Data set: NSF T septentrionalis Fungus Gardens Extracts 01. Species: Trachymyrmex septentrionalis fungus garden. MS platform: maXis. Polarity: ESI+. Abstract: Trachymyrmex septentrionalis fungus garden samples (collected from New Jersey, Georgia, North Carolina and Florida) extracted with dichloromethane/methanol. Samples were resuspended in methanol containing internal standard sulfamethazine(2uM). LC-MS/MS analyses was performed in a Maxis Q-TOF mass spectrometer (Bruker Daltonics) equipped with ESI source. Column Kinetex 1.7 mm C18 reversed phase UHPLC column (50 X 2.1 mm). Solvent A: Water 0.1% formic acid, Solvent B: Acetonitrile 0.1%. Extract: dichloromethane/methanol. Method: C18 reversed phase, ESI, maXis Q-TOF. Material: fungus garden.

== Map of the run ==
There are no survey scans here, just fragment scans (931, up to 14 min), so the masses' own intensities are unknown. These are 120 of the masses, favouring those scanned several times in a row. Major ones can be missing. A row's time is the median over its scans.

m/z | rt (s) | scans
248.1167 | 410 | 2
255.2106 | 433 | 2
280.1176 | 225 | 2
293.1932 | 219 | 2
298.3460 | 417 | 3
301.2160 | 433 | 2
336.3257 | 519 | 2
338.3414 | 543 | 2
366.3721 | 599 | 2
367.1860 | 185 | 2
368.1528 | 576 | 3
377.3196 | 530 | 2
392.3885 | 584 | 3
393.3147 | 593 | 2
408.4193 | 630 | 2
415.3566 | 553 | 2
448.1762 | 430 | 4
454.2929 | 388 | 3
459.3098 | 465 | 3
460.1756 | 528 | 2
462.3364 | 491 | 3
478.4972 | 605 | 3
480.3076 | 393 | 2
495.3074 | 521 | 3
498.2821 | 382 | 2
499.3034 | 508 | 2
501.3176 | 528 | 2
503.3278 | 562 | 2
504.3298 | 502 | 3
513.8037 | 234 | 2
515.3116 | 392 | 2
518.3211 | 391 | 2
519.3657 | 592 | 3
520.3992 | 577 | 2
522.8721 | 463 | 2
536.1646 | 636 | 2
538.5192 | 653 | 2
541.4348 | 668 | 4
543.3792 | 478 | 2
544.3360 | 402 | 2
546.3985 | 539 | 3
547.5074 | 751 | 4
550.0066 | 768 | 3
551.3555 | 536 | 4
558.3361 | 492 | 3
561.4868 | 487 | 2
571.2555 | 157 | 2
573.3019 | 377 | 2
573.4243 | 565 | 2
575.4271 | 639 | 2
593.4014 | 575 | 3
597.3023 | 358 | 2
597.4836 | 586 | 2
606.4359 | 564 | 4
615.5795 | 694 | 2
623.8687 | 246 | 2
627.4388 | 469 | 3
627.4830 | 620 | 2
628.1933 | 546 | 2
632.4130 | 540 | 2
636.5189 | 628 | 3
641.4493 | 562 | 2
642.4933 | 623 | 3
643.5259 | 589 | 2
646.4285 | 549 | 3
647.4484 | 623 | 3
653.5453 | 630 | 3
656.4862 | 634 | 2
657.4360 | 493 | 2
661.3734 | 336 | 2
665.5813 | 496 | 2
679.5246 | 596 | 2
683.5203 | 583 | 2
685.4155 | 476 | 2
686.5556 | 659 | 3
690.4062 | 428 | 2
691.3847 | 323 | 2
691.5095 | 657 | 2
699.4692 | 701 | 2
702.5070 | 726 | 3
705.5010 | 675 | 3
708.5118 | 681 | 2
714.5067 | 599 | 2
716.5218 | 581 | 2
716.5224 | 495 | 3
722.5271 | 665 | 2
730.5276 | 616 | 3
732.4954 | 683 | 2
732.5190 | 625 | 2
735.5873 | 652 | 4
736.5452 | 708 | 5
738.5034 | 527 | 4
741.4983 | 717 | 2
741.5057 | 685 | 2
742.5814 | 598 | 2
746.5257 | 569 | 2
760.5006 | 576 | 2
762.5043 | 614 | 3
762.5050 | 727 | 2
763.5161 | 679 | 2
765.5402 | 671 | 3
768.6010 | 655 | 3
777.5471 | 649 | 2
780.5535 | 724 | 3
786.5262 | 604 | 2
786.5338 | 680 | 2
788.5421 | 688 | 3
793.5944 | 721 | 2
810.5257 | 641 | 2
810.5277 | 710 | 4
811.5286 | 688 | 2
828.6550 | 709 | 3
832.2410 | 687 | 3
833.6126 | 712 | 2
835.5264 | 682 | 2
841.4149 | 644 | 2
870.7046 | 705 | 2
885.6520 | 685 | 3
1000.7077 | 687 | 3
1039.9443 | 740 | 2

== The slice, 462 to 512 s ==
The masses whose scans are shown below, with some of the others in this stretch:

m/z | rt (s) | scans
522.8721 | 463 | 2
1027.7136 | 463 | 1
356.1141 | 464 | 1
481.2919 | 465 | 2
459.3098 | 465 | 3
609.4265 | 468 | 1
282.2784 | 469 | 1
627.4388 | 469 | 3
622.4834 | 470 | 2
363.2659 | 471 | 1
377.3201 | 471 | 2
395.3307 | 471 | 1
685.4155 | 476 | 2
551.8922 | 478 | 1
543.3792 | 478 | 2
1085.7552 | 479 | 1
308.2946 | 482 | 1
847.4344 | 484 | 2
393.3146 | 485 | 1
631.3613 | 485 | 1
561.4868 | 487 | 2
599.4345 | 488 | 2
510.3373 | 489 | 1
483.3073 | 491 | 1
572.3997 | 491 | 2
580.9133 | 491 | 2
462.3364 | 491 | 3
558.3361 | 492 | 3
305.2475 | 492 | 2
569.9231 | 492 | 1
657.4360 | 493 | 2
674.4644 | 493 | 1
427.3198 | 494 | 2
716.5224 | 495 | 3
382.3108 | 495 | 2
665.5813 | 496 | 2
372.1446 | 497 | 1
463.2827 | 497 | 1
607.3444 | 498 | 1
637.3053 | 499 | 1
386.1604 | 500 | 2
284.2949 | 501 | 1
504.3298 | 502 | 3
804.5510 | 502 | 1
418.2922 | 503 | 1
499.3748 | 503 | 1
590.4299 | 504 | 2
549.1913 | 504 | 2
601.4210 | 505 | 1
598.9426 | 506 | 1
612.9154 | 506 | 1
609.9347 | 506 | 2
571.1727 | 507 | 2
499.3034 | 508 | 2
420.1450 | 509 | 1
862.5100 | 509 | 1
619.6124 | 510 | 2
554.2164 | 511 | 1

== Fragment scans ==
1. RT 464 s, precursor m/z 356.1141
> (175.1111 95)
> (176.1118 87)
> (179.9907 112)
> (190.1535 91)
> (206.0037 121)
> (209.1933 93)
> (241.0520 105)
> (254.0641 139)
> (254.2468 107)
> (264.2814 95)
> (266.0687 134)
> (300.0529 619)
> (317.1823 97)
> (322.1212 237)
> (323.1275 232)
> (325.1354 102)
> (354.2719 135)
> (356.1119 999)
Tentative composition C20H22NOS2+. A better scan would help confirm this.

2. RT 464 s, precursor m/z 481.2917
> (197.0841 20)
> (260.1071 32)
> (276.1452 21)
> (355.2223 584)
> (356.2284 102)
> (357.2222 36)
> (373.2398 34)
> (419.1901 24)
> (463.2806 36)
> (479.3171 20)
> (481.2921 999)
C28H42NaO5+; most likely C28H42O5 as [M+Na]+. No structure assigned. A better scan would help confirm this. Estimated probability 0.78.
Annotated peaks: 355.2223 C21H32NaO3+ | 357.2222 C26H29O+ | 463.2806 C28H40NaO4+ (loss of H2O) | 481.2921 C28H42NaO5+ precursor
Ranked candidates for C28H42O5 [M+Na]+: Chaxine B, CC(C)C(C)C=CC(C)C1CCC2C(=CC(=O)OC3(C)CCC(O)CC3=O)C(=O)CCC21C, p=0.30 | CC(C)C(C)C=CC(C)C1CCC2C(=CC(=O)OC3CCC(C)(O)C(=O)C3)C(=O)CCC21C, p=0.03 | not listed, p=0.67

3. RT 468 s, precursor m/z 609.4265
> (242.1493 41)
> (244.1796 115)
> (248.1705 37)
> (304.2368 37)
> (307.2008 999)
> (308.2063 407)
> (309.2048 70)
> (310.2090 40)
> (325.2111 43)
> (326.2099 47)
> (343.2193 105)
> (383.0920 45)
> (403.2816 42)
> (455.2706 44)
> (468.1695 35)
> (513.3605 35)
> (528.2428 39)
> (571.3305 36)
The ion is C40H58NaO3+. This ion alone may not settle the call.

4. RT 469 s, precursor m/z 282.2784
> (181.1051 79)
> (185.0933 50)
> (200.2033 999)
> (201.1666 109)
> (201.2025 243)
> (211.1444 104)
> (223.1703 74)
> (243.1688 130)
The ion is C18H36NO+. A better scan would help confirm this. Much of the strong signal is not assigned to this ion.

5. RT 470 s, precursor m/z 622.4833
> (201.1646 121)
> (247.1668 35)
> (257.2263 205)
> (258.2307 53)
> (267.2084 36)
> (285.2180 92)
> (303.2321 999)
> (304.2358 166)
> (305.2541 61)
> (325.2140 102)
The ion is C40H64NO4+. A better scan would help confirm this. Estimated probability 0.92.
Annotated peaks: 201.1646 C15H21+ | 257.2263 C19H29+ | 303.2321 C20H31O2+

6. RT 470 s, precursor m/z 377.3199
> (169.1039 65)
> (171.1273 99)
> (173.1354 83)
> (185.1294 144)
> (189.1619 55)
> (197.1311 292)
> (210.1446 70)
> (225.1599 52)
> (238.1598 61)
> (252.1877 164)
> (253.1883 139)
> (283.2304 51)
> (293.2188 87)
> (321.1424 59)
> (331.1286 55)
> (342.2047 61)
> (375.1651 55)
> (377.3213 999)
Tentative composition C28H41+.

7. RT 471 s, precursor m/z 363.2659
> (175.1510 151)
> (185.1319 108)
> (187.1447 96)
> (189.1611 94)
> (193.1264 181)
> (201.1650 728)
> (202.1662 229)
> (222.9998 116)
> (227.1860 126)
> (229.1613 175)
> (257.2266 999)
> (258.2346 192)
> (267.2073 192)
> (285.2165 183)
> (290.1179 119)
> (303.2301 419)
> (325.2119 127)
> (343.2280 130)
Tentative composition C21H35N2O3+. A better scan would help confirm this. Estimated probability 0.76.
Annotated peaks: 185.1319 C14H17+ | 187.1447 C9H19N2O2+ | 257.2266 C19H29+ | 258.2346 C19H30+• | 267.2073 C15H27N2O2+ (loss of C6H8O) | 285.2165 C15H29N2O3+ (loss of C6H6) | 303.2301 C20H31O2+ (loss of CH4N2O)

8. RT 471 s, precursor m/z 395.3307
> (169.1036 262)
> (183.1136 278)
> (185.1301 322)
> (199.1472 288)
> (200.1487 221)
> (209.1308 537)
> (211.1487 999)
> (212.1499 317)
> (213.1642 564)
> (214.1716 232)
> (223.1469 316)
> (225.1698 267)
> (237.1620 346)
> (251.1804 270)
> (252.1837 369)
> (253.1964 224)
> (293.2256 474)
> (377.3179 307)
Tentative composition C28H43O+. Much of the strong signal is not assigned to this ion.

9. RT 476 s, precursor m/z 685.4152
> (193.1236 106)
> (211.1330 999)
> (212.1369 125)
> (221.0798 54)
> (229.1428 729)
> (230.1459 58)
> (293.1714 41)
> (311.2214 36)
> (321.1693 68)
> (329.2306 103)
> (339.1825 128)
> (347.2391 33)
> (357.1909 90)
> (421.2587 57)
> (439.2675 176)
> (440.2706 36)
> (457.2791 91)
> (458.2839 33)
Tentative composition C36H61O12+. Estimated probability 0.75.
Annotated peaks: 211.1330 C12H19O3+ | 221.0798 C12H13O4+ | 229.1428 C12H21O4+ | 321.1693 C18H25O5+ | 329.2306 C18H33O5+ | 357.1909 C18H29O7+ | 421.2587 C24H37O6+ | 439.2675 C24H39O7+ | 457.2791 C24H41O8+

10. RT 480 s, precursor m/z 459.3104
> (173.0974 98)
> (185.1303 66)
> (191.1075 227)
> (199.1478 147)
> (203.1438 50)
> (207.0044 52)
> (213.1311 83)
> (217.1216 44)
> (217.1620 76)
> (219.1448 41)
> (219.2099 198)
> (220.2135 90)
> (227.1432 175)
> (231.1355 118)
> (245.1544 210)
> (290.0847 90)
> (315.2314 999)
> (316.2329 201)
This mass peaks at the same time as that of scan 2, and the two masses fit one molecule, C28H42O5, as [M+Na]+ there and [M+H]+ here. So this ion is probably C28H43O5+.
Annotated peaks: 199.1478 C15H19+ | 203.1438 C14H19O+ | 217.1216 C14H17O2+ | 219.2099 C16H27+ | 227.1432 C16H19O+ | 245.1544 C16H21O2+ | 315.2314 C21H31O2+
Ranked candidates for C28H42O5 [M+H]+: Chaxine B, CC(C)C(C)C=CC(C)C1CCC2C(=CC(=O)OC3(C)CCC(O)CC3=O)C(=O)CCC21C, p=0.12 | CC(C)C(C)C=CC(C)C1CCC2C(=CC(=O)OC3CCC(C)(O)C(=O)C3)C(=O)CCC21C, p=0.03 | not listed, p=0.85

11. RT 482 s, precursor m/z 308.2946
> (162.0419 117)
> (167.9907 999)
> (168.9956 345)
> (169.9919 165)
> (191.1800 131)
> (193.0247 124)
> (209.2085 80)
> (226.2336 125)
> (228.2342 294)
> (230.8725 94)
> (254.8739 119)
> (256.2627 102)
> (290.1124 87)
Tentative composition C20H38NO+. A better scan would help confirm this.

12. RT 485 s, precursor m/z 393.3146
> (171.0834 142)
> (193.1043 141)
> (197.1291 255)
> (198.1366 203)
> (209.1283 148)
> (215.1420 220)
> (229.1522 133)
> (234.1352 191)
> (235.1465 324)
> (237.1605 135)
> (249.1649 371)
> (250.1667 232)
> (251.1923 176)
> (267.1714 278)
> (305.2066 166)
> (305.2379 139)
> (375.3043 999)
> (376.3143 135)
Tentative composition C28H41O+. Much of the strong signal is not assigned to this ion.

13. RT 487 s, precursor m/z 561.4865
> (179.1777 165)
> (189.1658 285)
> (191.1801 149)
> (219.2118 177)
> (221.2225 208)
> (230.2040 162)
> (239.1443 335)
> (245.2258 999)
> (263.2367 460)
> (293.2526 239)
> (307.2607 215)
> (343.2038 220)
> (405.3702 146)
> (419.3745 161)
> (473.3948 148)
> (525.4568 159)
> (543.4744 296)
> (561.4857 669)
Tentative composition C36H65O4+.

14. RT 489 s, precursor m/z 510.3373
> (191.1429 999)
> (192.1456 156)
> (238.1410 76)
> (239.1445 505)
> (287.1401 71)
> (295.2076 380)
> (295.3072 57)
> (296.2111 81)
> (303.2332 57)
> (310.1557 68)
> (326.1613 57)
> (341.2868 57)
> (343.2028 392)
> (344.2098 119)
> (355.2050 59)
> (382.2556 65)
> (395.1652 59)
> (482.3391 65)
Tentative composition C35H44NO2+. A better scan would help confirm this.

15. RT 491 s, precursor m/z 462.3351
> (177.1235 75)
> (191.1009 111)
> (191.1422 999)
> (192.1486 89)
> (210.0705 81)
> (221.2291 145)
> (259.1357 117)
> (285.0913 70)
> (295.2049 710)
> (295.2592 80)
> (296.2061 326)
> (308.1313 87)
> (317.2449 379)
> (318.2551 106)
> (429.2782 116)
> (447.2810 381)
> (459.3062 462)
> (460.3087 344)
Tentative composition C31H44NO2+. A better scan would help confirm this.

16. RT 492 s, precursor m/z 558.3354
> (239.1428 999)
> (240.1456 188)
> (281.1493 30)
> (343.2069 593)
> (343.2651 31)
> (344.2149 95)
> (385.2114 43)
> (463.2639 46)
Tentative composition C39H44NO2+. Estimated probability 0.62.
Annotated peaks: 239.1428 C17H19O+ | 343.2069 C25H27O+ | 463.2639 C33H35O2+ (loss of C6H9N)

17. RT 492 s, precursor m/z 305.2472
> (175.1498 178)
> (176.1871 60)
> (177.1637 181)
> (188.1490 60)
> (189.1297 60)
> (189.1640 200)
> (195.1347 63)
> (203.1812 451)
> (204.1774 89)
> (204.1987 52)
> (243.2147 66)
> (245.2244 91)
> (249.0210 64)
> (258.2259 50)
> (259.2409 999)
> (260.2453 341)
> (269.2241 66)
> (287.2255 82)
C20H33O2+; most likely C20H32O2 as [M+H]+. No structure assigned. Estimated probability 0.88.
Annotated peaks: 177.1637 C13H21+ | 189.1640 C14H21+ | 259.2409 C19H31+ (loss of CH2O2)
Ranked candidates for C20H32O2 [M+H]+: 8-Abietenic acid, CC(C)C1CCC2=C(CCC3C(C)(C(=O)O)CCCC23C)C1, p=0.25 | Dihydroisopimaric acid, CCC1(C)CCC2C(=CCC3C(C)(C(=O)O)CCCC23C)C1, p=0.09 | not listed, p=0.66

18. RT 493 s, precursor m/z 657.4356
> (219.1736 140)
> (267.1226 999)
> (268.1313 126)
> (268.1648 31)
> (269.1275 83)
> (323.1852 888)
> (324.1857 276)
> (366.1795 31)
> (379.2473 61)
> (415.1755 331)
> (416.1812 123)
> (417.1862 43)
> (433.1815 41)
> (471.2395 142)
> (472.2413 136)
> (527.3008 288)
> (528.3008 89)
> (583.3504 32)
[M+H]+ of C39H60O8; best candidate, uncertain: CC(C)(C)c1cc(CCC(=O)OCC(CO)(CO)COC(=O)CCc2cc(C(C)(C)C)c(O)c(C(C)(C)C)c2)cc(C(C)(C)C)c1O. Estimated probability 0.62. Class: Benzene and substituted derivatives.
Annotated peaks: 219.1736 C15H23O+ | 267.1226 C14H19O5+ | 268.1313 C14H20O5+• | 323.1852 C18H27O5+ | 379.2473 C22H35O5+ | 415.1755 C23H27O7+ | 471.2395 C27H35O7+ | 527.3008 C31H43O7+
Ranked candidates for C39H60O8 [M+H]+: CC(C)(C)c1cc(CCC(=O)OCC(CO)(CO)COC(=O)CCc2cc(C(C)(C)C)c(O)c(C(C)(C)C)c2)cc(C(C)(C)C)c1O, p=0.62 | CC(C)(C)c1cc(CCC(=O)OCC(C)(COC(=O)CCc2cc(C(C)(C)C)c(O)c(C(C)(C)C)c2)C(O)O)cc(C(C)(C)C)c1O, p=0.07 | not listed, p=0.31

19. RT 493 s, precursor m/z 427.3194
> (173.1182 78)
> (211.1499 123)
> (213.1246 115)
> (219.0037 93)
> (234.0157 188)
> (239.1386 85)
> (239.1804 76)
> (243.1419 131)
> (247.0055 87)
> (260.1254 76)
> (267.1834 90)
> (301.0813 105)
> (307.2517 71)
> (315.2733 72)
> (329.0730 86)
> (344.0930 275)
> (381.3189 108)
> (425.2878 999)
Tentative composition C28H43O3+. A better scan would help confirm this. Much of the strong signal is not assigned to this ion.

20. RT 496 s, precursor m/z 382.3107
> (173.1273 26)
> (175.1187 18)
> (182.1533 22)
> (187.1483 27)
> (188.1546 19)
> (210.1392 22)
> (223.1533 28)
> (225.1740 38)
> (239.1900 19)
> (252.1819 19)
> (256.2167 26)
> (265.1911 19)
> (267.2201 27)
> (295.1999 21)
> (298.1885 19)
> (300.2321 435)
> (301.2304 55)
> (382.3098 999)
Tentative composition C26H40NO+. Estimated probability 0.60.
Annotated peaks: 182.1533 C11H20NO+ | 187.1483 C14H19+ | 300.2321 C20H30NO+ (loss of C6H10) | 382.3098 C26H40NO+ precursor
Ranked candidates for C26H39NO [M+H]+: C=C1CC23CCC4C(C)(C(=O)NC5CCCCC5)CCCC4(C)C2=CCC1C3, p=0.18 | CC1=C2OC3C(C)CCC(C)C4C5CC(C=C1)C2C34CCN5C(C)(C)C1CC1, p=0.06 | CCC1(C)CC2CC(C)(C(=O)NC3CCCCC3)CC(c3ccccc3)(C2)C1, p=0.03 | not listed, p=0.73

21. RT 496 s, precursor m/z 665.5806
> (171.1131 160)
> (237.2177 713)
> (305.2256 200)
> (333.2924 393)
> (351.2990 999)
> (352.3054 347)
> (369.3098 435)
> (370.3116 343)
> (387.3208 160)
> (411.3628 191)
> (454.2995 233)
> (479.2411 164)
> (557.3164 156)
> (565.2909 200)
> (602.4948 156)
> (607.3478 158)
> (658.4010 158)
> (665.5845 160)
Tentative composition C40H77N2O5+. Much of the strong signal is not assigned to this ion.

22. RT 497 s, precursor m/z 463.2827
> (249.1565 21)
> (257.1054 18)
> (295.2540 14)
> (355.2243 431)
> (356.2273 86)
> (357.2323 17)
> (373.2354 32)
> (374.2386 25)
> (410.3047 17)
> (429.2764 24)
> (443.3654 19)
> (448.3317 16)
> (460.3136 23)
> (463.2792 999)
Tentative composition C28H40NaO4+. A better scan would help confirm this. Estimated probability 0.71.
Annotated peaks: 355.2243 C21H32NaO3+ | 463.2792 C28H40NaO4+ precursor
Ranked candidates for C28H40O4 [M+Na]+: Jiangxienone, CC(C)C(C)C=CC(C)C1CCC2C(=CC(=O)OC3(C)CCC=CC3=O)C(=O)CCC21C, p=0.29 | not listed, p=0.71

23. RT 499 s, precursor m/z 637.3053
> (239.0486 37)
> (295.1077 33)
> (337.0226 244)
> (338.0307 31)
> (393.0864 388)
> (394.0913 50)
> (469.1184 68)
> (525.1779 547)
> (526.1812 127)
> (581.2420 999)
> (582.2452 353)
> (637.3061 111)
Tentative composition C33H51O8P2+. Estimated probability 0.58.
Annotated peaks: 337.0226 C11H15O8P2+ | 393.0864 C15H23O8P2+ | 469.1184 C21H27O8P2+ | 525.1779 C25H35O8P2+ | 581.2420 C29H43O8P2+ (loss of C4H8) | 637.3061 C33H51O8P2+ precursor
Ranked candidates for C33H50O8P2 [M+H]+: CC(C)(C)c1ccc(OP2(=O)OCC3(CO2)COP(=O)(Oc2ccc(C(C)(C)C)cc2C(C)(C)C)OC3)c(C(C)(C)C)c1, p=0.47 | not listed, p=0.53

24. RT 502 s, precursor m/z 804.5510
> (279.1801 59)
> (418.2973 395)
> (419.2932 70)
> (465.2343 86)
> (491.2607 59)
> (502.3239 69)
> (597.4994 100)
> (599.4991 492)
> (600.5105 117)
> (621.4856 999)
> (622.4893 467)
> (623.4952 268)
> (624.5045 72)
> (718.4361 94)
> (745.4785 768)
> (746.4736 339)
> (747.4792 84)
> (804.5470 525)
Tentatively the lipid PC 36:4 (C44H80NO8P, [M+Na]+). Estimated probability 0.53.
Annotated peaks: 502.3239 C24H50NNaO6P+ | 599.4991 C37H68NaO4+ | 745.4785 C41H71NaO8P+ (loss of C3H9N) | 746.4736 C40H70NNaO8P+ (loss of C4H10) | 804.5470 C44H80NNaO8P+ precursor

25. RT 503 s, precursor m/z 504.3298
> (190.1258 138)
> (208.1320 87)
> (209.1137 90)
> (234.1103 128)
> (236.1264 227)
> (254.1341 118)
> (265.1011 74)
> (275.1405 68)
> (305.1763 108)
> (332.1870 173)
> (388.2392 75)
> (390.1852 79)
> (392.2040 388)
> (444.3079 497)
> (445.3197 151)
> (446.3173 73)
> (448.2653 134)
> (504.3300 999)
C27H47NNaO6+; most likely C27H47NO6 as [M+Na]+. No structure assigned. A better scan would help confirm this. Estimated probability 0.87.
Annotated peaks: 208.1320 C12H18NO2+ | 209.1137 C10H18NaO3+ | 234.1103 C11H17NNaO3+ | 236.1264 C11H19NNaO3+ | 392.2040 C19H31NNaO6+ | 444.3079 C25H43NNaO4+ (loss of C2H4O2) | 445.3197 C27H43NO4+• | 448.2653 C23H39NNaO6+ (loss of C4H8) | 504.3300 C27H47NNaO6+ precursor

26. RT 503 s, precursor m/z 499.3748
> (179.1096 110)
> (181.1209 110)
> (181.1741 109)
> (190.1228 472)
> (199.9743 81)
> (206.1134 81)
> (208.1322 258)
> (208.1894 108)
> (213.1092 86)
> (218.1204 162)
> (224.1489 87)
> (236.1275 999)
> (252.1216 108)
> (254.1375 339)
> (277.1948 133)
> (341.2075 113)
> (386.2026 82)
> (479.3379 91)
Comes out with scan 25, and together they fit one molecule, C27H47NO6, as [M+Na]+ there and [M+NH4]+ here. That would make the ion C27H51N2O6+.
Annotated peaks: 190.1228 C12H16NO+ | 208.1322 C12H18NO2+ | 224.1489 C9H22NO5+ | 236.1275 C13H18NO3+ | 254.1375 C13H20NO4+ | 341.2075 C17H29N2O5+

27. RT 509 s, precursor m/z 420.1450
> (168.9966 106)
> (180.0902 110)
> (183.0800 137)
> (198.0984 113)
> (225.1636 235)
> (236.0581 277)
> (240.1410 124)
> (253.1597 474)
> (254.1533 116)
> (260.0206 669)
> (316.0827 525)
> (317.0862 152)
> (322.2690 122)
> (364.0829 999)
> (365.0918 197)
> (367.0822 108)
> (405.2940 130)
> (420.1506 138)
Tentative composition C25H26NOS2+. A better scan would help confirm this. Estimated probability 0.70.
Annotated peaks: 183.0800 C13H11O+ | 225.1636 C17H21+ | 254.1533 C17H20NO+ | 260.0206 C13H10NOS2+ | 316.0827 C17H18NOS2+ | 364.0829 C21H18NOS2+ (loss of C4H8)

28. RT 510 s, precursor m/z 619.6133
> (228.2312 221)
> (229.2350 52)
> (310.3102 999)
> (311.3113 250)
Tentative composition C40H79N2O2+. Estimated probability 0.77.
Annotated peaks: 228.2312 C14H30NO+ | 310.3102 C20H40NO+

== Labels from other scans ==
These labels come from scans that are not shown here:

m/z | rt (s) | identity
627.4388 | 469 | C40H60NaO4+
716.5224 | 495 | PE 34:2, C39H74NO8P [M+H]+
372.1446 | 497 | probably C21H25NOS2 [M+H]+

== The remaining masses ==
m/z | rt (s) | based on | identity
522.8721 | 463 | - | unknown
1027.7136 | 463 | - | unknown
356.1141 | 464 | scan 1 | tentatively C20H22NOS2+
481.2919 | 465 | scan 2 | probably C28H42O5 [M+Na]+
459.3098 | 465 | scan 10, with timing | probably [M+H]+ of the molecule that gives 481.2919 (C28H42O5)
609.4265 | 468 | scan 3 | probably C40H58NaO3+
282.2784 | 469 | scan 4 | probably C18H36NO+ (the spectrum may be mixed)
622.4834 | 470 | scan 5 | probably C40H64NO4+
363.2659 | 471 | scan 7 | tentatively C21H35N2O3+
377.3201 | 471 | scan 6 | tentatively C28H41+
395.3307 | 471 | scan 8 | tentatively C28H43O+ (the spectrum may be mixed)
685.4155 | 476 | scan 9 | tentatively C36H61O12+
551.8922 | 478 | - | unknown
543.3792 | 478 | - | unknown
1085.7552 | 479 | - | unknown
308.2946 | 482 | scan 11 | tentatively C20H38NO+
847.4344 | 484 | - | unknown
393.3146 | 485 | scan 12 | tentatively C28H41O+ (the spectrum may be mixed)
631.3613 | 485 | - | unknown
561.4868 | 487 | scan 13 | tentatively C36H65O4+
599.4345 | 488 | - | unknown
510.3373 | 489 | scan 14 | tentatively C35H44NO2+
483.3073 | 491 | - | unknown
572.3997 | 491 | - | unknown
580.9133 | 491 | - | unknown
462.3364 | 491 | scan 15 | tentatively C31H44NO2+
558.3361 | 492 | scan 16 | tentatively C39H44NO2+
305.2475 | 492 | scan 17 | probably C20H32O2 [M+H]+
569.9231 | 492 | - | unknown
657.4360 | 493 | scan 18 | tentatively CC(C)(C)c1cc(CCC(=O)OCC(CO)(CO)COC(=O)CCc2cc(C(C)(C)C)c(O)c(C(C)(C)C)c2)cc(C(C)(C)C)c1O, C39H60O8 [M+H]+, usually a lab contaminant
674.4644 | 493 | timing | probably [M+NH4]+ of the molecule that gives 657.4360 (C39H60O8), usually a lab contaminant
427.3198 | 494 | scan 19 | tentatively C28H43O3+ (the spectrum may be mixed)
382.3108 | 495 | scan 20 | tentatively C26H40NO+
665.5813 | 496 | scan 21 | tentatively C40H77N2O5+ (the spectrum may be mixed)
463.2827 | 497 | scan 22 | tentatively C28H40NaO4+
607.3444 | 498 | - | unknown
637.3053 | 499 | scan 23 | tentatively C33H51O8P2+
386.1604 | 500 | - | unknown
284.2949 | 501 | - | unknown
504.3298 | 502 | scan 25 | probably C27H47NO6 [M+Na]+
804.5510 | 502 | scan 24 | tentatively PC 36:4, C44H80NO8P [M+Na]+
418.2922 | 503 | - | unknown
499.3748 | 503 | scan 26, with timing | probably [M+NH4]+ of the molecule that gives 504.3298 (C27H47NO6)
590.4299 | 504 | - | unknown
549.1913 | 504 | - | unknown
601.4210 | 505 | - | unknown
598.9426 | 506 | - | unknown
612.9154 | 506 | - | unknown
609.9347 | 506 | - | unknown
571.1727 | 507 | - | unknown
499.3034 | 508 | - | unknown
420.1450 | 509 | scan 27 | tentatively C25H26NOS2+
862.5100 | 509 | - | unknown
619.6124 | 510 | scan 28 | tentatively C40H79N2O2+
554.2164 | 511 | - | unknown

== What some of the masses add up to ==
- At 465 s, 2 masses probably come from one molecule, C28H42O5: 481.2919 [M+Na]+ and 459.3098 [M+H]+.
- At 493 s, 2 masses probably come from one molecule, tentatively CC(C)(C)c1cc(CCC(=O)OCC(CO)(CO)COC(=O)CCc2cc(C(C)(C)C)c(O)c(C(C)(C)C)c2)cc(C(C)(C)C)c1O (C39H60O8), usually a lab contaminant: 657.4360 [M+H]+ and 674.4644 [M+NH4]+.
- At 502 s, 2 masses probably come from one molecule, C27H47NO6: 504.3298 [M+Na]+ and 499.3748 [M+NH4]+.